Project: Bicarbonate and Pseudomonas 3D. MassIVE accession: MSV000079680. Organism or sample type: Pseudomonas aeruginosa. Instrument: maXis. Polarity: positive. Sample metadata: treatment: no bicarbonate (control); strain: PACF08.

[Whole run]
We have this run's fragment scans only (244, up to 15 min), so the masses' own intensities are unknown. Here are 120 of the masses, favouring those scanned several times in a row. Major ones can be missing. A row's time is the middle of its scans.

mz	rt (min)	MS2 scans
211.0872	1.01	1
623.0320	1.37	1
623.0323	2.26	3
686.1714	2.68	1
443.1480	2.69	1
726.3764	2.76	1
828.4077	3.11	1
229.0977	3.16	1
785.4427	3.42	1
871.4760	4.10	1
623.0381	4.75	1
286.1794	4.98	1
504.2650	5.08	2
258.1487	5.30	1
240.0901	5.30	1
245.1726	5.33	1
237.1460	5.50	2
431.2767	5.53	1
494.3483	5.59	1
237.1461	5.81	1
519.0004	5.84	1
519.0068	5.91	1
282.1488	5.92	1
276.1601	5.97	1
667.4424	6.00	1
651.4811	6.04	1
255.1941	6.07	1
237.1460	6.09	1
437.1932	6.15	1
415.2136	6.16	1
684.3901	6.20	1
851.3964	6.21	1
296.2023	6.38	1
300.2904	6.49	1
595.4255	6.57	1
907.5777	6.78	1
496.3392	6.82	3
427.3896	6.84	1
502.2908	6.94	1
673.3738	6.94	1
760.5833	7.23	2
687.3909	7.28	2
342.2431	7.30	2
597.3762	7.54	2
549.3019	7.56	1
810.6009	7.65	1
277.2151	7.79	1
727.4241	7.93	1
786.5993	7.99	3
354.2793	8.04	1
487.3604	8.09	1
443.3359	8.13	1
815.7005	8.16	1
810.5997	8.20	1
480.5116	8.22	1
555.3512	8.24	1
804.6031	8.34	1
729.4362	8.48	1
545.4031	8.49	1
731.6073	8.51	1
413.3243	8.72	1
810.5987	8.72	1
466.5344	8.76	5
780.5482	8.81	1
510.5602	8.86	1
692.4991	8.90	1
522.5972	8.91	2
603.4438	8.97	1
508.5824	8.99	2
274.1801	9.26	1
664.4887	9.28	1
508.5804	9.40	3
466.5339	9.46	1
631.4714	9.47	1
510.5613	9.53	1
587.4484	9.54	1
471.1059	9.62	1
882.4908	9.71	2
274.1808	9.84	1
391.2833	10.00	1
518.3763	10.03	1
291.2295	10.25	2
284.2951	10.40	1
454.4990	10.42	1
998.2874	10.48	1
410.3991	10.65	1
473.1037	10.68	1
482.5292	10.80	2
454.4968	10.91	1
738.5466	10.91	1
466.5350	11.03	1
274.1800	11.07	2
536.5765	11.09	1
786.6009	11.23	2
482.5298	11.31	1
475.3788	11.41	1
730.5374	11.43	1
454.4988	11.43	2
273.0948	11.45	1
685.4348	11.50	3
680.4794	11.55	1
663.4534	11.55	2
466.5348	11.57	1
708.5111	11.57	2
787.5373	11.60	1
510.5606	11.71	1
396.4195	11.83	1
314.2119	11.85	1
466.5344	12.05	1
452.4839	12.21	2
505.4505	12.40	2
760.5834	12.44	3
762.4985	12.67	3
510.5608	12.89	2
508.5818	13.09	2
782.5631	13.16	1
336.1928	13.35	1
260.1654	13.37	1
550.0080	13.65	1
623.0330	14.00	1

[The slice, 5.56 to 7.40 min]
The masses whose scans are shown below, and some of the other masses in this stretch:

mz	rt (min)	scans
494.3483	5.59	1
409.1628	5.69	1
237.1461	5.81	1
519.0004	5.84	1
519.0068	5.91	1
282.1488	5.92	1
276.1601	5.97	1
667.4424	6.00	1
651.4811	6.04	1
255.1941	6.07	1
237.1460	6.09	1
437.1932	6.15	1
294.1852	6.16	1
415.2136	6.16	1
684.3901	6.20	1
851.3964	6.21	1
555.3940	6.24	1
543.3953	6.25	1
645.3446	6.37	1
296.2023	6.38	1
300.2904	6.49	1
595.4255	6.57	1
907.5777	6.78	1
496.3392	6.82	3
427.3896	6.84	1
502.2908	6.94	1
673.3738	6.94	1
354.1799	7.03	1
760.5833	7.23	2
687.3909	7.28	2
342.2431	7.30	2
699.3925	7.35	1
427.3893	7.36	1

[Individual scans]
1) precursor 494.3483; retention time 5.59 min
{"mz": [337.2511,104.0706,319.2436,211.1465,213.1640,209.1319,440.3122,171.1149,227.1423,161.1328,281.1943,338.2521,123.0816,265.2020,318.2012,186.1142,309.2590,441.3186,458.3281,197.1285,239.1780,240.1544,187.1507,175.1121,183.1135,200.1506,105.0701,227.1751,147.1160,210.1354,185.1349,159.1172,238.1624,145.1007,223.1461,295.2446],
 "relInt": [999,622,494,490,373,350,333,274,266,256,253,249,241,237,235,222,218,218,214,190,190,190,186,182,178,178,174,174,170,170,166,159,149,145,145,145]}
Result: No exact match. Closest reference: Val-CA, CC(C)C(NC(=O)CCC(C)C1CCC2C3C(O)CC4CC(O)CCC4(C)C3CC(O)C12C)C(=O)O ([M+H]+ 508.3633), shifted by -14.0157 (-CH2). Ion C28H48NO6+, neutral C28H47NO6. The formula is firmer than the structure.
Peak formulas, by exact mass: 104.0706 C4H10NO2+ | 105.0701 C8H9+ | 145.1007 C11H13+ | 147.1160 C11H15+ | 159.1172 C12H15+ | 161.1328 C12H17+ | 209.1319 C16H17+ | 211.1465 C16H19+ | 213.1640 C16H21+ | 223.1461 C17H19+ | 227.1423 C16H19O+ | 239.1780 C18H23+ | 281.1943 C13H29O6+ | 441.3186 C25H45O6+ | 458.3281 C28H44NO4+

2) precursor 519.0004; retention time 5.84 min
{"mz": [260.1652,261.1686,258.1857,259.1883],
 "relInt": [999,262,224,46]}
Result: Candidate ion formulas, none certain: C17H23BrCl2KN4O3+, score 0.19. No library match.

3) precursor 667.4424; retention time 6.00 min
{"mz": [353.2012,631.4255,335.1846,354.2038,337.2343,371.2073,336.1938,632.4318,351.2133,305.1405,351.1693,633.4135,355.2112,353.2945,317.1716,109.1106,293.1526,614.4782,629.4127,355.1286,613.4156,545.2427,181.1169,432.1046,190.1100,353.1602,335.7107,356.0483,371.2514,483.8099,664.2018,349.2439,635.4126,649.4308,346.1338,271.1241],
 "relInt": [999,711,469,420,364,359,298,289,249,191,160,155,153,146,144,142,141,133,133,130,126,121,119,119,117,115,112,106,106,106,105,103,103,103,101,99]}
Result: Neutral losses: H2O to 649.4308, CH4O to 635.4126. Candidate ion formulas, none certain: C38H59N4O6+, score 0.10. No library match.

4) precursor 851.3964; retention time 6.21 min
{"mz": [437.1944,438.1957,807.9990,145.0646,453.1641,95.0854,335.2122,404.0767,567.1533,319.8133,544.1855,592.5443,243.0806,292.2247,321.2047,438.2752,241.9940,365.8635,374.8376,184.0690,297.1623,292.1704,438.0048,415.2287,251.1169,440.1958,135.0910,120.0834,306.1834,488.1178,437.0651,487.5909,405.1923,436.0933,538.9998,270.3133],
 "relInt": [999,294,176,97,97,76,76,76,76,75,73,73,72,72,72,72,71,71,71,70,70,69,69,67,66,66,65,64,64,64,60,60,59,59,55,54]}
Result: Best ion formula, uncertain: C48H60NaO12+. This scan alone may not settle the call.
Peak formulas, by exact mass: 95.0854 C7H11+ | 145.0646 C10H9O+ | 243.0806 C18H11O+ | 405.1923 C22H29O7+ | 567.1533 C29H27O12+

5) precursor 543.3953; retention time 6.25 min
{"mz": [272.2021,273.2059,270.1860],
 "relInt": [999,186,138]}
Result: Best ion formula, uncertain: C36H51N2O2+. This scan alone may not settle the call.
Peak formulas, by exact mass: 270.1860 C18H24NO+ | 272.2021 C18H26NO+

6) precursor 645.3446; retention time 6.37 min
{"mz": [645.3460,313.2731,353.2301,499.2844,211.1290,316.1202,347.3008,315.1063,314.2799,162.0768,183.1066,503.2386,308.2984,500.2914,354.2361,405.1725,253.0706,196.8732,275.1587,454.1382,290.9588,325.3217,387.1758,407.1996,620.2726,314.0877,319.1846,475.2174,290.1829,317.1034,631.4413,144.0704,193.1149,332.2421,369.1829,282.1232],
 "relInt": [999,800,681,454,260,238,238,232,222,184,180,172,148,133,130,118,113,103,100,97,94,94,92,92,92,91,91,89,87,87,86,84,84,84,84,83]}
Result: Best ion formula, uncertain: C30H54NaO13+. This scan alone may not settle the call.
Candidates for C30H54O13 [M+Na]+, with the chance of each: CCCCCCC(CC(=O)O)OC(=O)CC(CCCCCC)OC1OC(C)C(O)C(O)C1OC1OC(C)C(O)C(O)C1O (7%) | CCCCCCCC(CC(=O)O)OC(=O)CC(CCCCC)OC1OC(C)C(O)C(O)C1OC1OC(C)C(O)C(O)C1O (6%) | none of these (87%)
Peak formulas, by exact mass: 211.1290 C10H20NaO3+ | 253.0706 C12H13O6+ | 313.2731 C19H37O3+ | 317.1034 C17H17O6+ | 499.2844 C24H44NaO9+ | 645.3460 C30H54NaO13+ (precursor)

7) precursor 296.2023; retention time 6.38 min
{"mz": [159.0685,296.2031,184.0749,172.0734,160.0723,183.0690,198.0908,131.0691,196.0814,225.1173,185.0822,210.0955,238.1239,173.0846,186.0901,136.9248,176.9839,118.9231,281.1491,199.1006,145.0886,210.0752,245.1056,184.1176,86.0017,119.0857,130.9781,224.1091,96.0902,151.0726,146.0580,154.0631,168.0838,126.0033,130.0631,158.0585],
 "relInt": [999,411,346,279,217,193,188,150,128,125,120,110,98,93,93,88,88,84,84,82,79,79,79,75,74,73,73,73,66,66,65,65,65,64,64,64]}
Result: Candidate ion formulas, none certain: C20H26NO+, score 0.74. If right, neutral C20H25NO, [M+H]+. Assuming C20H26NO+: peaks explained: 238.1239 C16H16NO+, 198.0908 C13H12NO+, 186.0901 C12H12NO+, 184.0749 C12H10NO+, 119.0857 C9H11+. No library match.

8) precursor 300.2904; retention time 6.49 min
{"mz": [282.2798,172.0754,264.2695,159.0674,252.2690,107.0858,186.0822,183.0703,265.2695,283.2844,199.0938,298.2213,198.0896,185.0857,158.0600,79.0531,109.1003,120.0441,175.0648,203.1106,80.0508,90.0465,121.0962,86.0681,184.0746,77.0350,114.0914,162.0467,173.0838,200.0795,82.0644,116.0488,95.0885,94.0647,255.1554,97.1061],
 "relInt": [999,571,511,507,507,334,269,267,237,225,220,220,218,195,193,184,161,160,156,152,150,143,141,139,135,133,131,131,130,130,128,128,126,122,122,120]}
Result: Composition C18H38NO2+; not identified further.

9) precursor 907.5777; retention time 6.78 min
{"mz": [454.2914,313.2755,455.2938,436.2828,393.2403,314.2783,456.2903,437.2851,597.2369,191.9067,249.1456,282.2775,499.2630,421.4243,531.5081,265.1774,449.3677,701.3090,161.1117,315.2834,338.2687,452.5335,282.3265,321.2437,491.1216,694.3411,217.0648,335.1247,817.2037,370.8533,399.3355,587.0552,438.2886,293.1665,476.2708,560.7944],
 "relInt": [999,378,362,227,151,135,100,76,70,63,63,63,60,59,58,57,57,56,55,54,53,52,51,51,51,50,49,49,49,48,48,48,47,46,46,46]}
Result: Composition C42H89N2O14P2+; not identified further.
Peak formulas, by exact mass: 249.1456 C10H21N2O5+ | 282.2775 C18H36NO+ | 338.2687 C20H36NO3+ | 499.2630 C22H44O10P+ | 531.5081 C31H67N2O4+

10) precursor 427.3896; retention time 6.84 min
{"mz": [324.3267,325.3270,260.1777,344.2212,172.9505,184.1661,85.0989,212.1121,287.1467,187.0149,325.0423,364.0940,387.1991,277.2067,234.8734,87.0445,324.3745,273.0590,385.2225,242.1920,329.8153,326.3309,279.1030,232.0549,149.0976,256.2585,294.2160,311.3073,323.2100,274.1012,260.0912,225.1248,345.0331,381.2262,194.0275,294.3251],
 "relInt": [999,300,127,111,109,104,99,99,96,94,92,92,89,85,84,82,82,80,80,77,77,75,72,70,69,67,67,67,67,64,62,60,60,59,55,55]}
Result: Best ion formula, uncertain: C25H51N2O3+.
Candidates for C25H50N2O3 [M+H]+, with the chance of each: carboxymethyl-dimethyl-[3-(octadecanoylamino)propyl]azanium, CCCCCCCCCCCCCCCCCC(=O)NCCC[N+](C)(C)CC(=O)[O-] (20%) | CC(C)CCCCCCCCCCCCCCC(=O)NCCC[N+](C)(C)CC(=O)[O-] (3%) | none of these (77%)
Peak formulas, by exact mass: 87.0445 C4H7O2+ | 311.3073 C19H39N2O+ | 324.3267 C21H42NO+

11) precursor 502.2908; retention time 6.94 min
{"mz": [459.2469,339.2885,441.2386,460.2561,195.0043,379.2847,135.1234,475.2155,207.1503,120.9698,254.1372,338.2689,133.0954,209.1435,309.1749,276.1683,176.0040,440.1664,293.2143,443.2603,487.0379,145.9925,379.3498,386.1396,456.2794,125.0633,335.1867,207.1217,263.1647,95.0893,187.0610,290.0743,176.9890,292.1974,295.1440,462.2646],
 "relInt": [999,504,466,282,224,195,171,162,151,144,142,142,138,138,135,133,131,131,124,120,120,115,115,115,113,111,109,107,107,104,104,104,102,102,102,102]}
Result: C23H46NNaO7P+; most likely C23H46NO7P as [M+Na]+. No structure assigned. Likely class: Glycerophospholipids.
Peak formulas, by exact mass: 263.1647 C16H23O3+ | 276.1683 C11H28NNaO3P+ | 290.0743 C9H18NNaO6P+ | 295.1440 C14H25NaO3P+ | 338.2689 C20H36NO3+ | 441.2386 C21H39NaO6P+ | 459.2469 C21H41NaO7P+

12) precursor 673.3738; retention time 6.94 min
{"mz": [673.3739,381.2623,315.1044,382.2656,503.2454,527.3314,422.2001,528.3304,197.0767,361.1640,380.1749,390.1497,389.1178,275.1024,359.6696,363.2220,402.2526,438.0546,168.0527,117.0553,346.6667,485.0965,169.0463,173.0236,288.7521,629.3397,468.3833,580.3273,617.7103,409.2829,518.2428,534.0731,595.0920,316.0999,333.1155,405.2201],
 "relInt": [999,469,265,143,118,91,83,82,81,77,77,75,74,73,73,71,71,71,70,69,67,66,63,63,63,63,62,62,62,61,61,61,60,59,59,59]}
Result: Best ion formula, uncertain: C32H58NaO13+. This scan alone may not settle the call.
Candidates for C32H58O13 [M+Na]+, with the chance of each: Rha-Rha-C10-C10, CCCCCCCC(CC(=O)O)OC(=O)CC(CCCCCCC)OC1OC(C)C(O)C(O)C1OC1OC(C)C(O)C(O)C1O (28%) | CCCCCC(C)C(CC(=O)O)OC(=O)CC(OC1OC(C)C(O)C(O)C1OC1OC(C)C(O)C(O)C1O)C(C)CCCCC (9%) | CCCCCCCC(CC(=O)O)OC(=O)CC(CCCCCCC)OC1OC(C)C(O)C(OC2OC(C)C(O)C(O)C2O)C1O (7%) | none of these (56%)
Peak formulas, by exact mass: 117.0553 C5H9O3+ | 169.0463 C6H10NaO4+ | 197.0767 C8H14NaO4+ | 528.3304 C28H48O9+• | 673.3739 C32H58NaO13+ (precursor)

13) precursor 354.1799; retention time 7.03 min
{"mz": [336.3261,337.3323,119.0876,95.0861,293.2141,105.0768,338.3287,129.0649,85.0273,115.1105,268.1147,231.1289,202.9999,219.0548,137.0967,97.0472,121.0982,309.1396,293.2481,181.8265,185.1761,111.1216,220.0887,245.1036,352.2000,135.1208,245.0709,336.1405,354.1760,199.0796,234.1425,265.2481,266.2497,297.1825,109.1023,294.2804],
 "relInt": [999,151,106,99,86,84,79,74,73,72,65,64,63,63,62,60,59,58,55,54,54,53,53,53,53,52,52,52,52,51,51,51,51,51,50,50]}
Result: Low-mass fragments fit 137.0967 C9H13O+, 109.1023 C8H13+, 95.0861 C7H11+. No formula scored well. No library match.

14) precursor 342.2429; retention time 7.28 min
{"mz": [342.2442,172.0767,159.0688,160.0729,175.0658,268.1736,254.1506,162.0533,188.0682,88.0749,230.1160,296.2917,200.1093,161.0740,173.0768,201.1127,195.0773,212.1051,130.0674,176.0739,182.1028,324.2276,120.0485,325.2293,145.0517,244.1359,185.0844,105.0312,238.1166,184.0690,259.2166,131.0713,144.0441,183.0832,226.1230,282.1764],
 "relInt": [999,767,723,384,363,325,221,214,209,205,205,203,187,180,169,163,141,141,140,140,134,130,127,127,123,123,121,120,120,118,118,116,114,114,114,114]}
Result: Composition C22H32NO2+; not identified further. Some main peaks are unassigned, so the spectrum may be mixed.

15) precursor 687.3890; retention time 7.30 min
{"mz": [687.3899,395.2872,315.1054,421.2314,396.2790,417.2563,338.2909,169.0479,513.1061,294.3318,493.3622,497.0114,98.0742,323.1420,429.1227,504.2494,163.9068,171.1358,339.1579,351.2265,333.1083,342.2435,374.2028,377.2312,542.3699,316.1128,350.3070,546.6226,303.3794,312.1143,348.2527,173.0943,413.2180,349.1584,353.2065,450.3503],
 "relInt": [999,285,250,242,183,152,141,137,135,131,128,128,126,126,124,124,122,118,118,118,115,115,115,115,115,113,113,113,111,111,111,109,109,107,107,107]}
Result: Best ion formula, uncertain: C33H60NaO13+. This scan alone may not settle the call.

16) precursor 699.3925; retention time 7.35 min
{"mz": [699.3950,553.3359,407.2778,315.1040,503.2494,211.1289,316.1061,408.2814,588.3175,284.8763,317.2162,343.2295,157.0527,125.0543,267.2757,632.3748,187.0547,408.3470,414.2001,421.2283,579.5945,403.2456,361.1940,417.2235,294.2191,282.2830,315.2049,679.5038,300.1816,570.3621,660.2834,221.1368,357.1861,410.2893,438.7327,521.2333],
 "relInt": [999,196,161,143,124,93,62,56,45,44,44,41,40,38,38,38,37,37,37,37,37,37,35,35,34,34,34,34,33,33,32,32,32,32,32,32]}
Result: C34H60NaO13+; most likely C34H60O13 as [M+Na]+. No structure assigned. This scan alone may not settle the call.
Candidates for C34H60O13 [M+Na]+, with the chance of each: CCCCCCCC=CC(CC(=O)O)OC(=O)CC(CCCCCCC)OC1OC(C)C(O)C(O)C1OC1OC(C)C(O)C(O)C1O (in silico) (11%) | none of these (89%)
Peak formulas, by exact mass: 211.1289 C10H20NaO3+ | 221.1368 C10H21O5+ | 294.2191 C18H30O3+• | 315.1040 C12H20NaO8+ | 403.2456 C22H36NaO5+ | 417.2235 C22H34NaO6+ | 588.3175 C29H48O12+• | 699.3950 C34H60NaO13+ (precursor)

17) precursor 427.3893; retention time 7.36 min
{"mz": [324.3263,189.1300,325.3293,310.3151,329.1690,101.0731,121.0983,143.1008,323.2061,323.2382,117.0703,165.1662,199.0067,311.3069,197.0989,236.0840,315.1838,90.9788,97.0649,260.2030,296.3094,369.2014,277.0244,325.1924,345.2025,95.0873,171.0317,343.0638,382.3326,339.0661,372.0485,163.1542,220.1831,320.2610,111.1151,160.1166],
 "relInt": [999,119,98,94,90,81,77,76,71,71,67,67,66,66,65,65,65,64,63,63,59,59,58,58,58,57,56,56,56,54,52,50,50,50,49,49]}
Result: C25H51N2O3+; most likely C25H50N2O3 as [M+H]+. No structure assigned.
Candidates for C25H50N2O3 [M+H]+, with the chance of each: carboxymethyl-dimethyl-[3-(octadecanoylamino)propyl]azanium, CCCCCCCCCCCCCCCCCC(=O)NCCC[N+](C)(C)CC(=O)[O-] (45%) | CC(C)CCCCCCCCCCCCCCC(=O)NCCC[N+](C)(C)CC(=O)[O-] (10%) | none of these (45%)
Peak formulas, by exact mass: 97.0649 C6H9O+ | 117.0703 C9H9+ | 311.3069 C19H39N2O+ | 324.3263 C21H42NO+ | 382.3326 C23H44NO3+

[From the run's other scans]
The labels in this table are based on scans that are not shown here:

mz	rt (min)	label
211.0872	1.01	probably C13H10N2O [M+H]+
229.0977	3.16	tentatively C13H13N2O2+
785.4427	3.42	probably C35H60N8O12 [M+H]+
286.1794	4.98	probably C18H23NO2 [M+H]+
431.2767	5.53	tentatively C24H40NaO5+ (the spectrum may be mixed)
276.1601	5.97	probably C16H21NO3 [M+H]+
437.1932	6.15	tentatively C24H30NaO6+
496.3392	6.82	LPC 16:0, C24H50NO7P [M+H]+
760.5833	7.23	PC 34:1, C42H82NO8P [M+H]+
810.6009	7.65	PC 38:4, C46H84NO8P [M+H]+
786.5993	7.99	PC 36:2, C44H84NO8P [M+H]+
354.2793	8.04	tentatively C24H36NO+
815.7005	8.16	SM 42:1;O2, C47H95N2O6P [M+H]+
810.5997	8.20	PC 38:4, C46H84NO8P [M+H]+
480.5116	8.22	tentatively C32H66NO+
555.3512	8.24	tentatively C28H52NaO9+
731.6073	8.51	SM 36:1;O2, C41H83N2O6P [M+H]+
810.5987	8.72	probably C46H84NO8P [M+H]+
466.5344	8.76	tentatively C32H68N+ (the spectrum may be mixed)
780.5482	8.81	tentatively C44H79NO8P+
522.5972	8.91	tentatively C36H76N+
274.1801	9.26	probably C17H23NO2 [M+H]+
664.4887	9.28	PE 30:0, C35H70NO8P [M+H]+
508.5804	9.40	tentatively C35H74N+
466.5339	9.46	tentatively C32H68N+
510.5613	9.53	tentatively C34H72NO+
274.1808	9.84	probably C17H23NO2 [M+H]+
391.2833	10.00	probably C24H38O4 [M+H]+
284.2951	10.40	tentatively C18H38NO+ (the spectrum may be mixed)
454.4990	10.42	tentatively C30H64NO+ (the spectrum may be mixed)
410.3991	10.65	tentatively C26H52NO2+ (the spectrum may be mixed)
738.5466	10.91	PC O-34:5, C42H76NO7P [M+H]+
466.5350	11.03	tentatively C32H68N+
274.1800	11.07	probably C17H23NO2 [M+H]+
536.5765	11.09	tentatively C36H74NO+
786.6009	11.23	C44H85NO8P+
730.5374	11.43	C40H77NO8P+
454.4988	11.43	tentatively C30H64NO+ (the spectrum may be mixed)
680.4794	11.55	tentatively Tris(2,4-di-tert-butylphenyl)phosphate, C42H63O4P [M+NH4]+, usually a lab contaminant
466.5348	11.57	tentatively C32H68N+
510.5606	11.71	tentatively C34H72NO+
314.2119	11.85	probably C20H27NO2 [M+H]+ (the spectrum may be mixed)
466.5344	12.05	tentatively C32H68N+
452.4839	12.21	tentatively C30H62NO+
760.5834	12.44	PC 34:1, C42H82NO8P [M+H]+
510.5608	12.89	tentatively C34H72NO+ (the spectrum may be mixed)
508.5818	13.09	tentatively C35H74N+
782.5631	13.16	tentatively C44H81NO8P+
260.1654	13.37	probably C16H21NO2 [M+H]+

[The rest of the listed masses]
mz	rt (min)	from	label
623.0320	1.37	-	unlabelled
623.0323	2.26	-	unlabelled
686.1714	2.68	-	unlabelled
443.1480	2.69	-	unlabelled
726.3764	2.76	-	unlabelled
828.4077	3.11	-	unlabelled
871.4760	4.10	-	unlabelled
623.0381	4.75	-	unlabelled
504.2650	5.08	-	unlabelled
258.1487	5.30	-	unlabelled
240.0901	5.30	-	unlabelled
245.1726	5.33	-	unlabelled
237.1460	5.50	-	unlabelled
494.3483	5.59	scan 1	probably C28H47NO6 [M+H]+
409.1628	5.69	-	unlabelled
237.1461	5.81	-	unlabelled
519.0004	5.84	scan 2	unlabelled
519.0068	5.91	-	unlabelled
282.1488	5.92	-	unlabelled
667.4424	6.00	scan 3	unlabelled
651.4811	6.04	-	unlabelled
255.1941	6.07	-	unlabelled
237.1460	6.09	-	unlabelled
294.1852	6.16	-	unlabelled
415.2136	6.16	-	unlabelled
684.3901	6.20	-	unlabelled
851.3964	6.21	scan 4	tentatively C48H60NaO12+
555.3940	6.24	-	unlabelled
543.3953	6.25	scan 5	tentatively C36H51N2O2+
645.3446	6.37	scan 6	tentatively C30H54NaO13+
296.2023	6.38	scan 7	unlabelled
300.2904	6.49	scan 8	probably C18H38NO2+
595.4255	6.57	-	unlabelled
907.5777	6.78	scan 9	C42H89N2O14P2+
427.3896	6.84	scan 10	tentatively C25H51N2O3+
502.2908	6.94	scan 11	probably C23H46NO7P [M+Na]+
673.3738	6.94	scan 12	tentatively C32H58NaO13+
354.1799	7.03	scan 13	unlabelled
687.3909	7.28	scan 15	tentatively C33H60NaO13+
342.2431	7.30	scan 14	probably C22H32NO2+ (the spectrum may be mixed)
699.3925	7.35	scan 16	probably C34H60O13 [M+Na]+
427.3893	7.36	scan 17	probably C25H50N2O3 [M+H]+
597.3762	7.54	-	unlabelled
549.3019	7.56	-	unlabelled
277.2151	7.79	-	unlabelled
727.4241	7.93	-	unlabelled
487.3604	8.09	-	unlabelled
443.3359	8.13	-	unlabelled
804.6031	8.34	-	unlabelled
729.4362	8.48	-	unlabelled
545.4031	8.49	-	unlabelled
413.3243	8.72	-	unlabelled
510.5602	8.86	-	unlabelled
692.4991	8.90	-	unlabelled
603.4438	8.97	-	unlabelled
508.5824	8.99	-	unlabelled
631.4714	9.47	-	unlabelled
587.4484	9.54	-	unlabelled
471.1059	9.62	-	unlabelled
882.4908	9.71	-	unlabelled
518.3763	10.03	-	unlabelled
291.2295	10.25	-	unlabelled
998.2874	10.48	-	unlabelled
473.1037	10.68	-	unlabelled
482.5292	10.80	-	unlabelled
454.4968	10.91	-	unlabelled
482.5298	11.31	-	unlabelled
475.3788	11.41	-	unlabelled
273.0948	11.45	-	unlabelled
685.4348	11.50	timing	probably [M+Na]+ of the molecule that gives 680.4794 (tentatively Tris(2,4-di-tert-butylphenyl)phosphate), usually a lab contaminant
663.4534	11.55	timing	probably [M+H]+ of the molecule that gives 680.4794 (tentatively Tris(2,4-di-tert-butylphenyl)phosphate), usually a lab contaminant
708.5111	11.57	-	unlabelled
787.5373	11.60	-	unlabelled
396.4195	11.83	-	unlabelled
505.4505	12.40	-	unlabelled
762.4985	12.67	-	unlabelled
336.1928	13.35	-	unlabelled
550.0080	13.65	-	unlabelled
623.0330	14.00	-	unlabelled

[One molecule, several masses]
- At 11.55 min, 3 masses probably come from one molecule, tentatively Tris(2,4-di-tert-butylphenyl)phosphate (C42H63O4P), usually a lab contaminant: 680.4794 [M+NH4]+, 663.4534 [M+H]+ and 685.4348 [M+Na]+.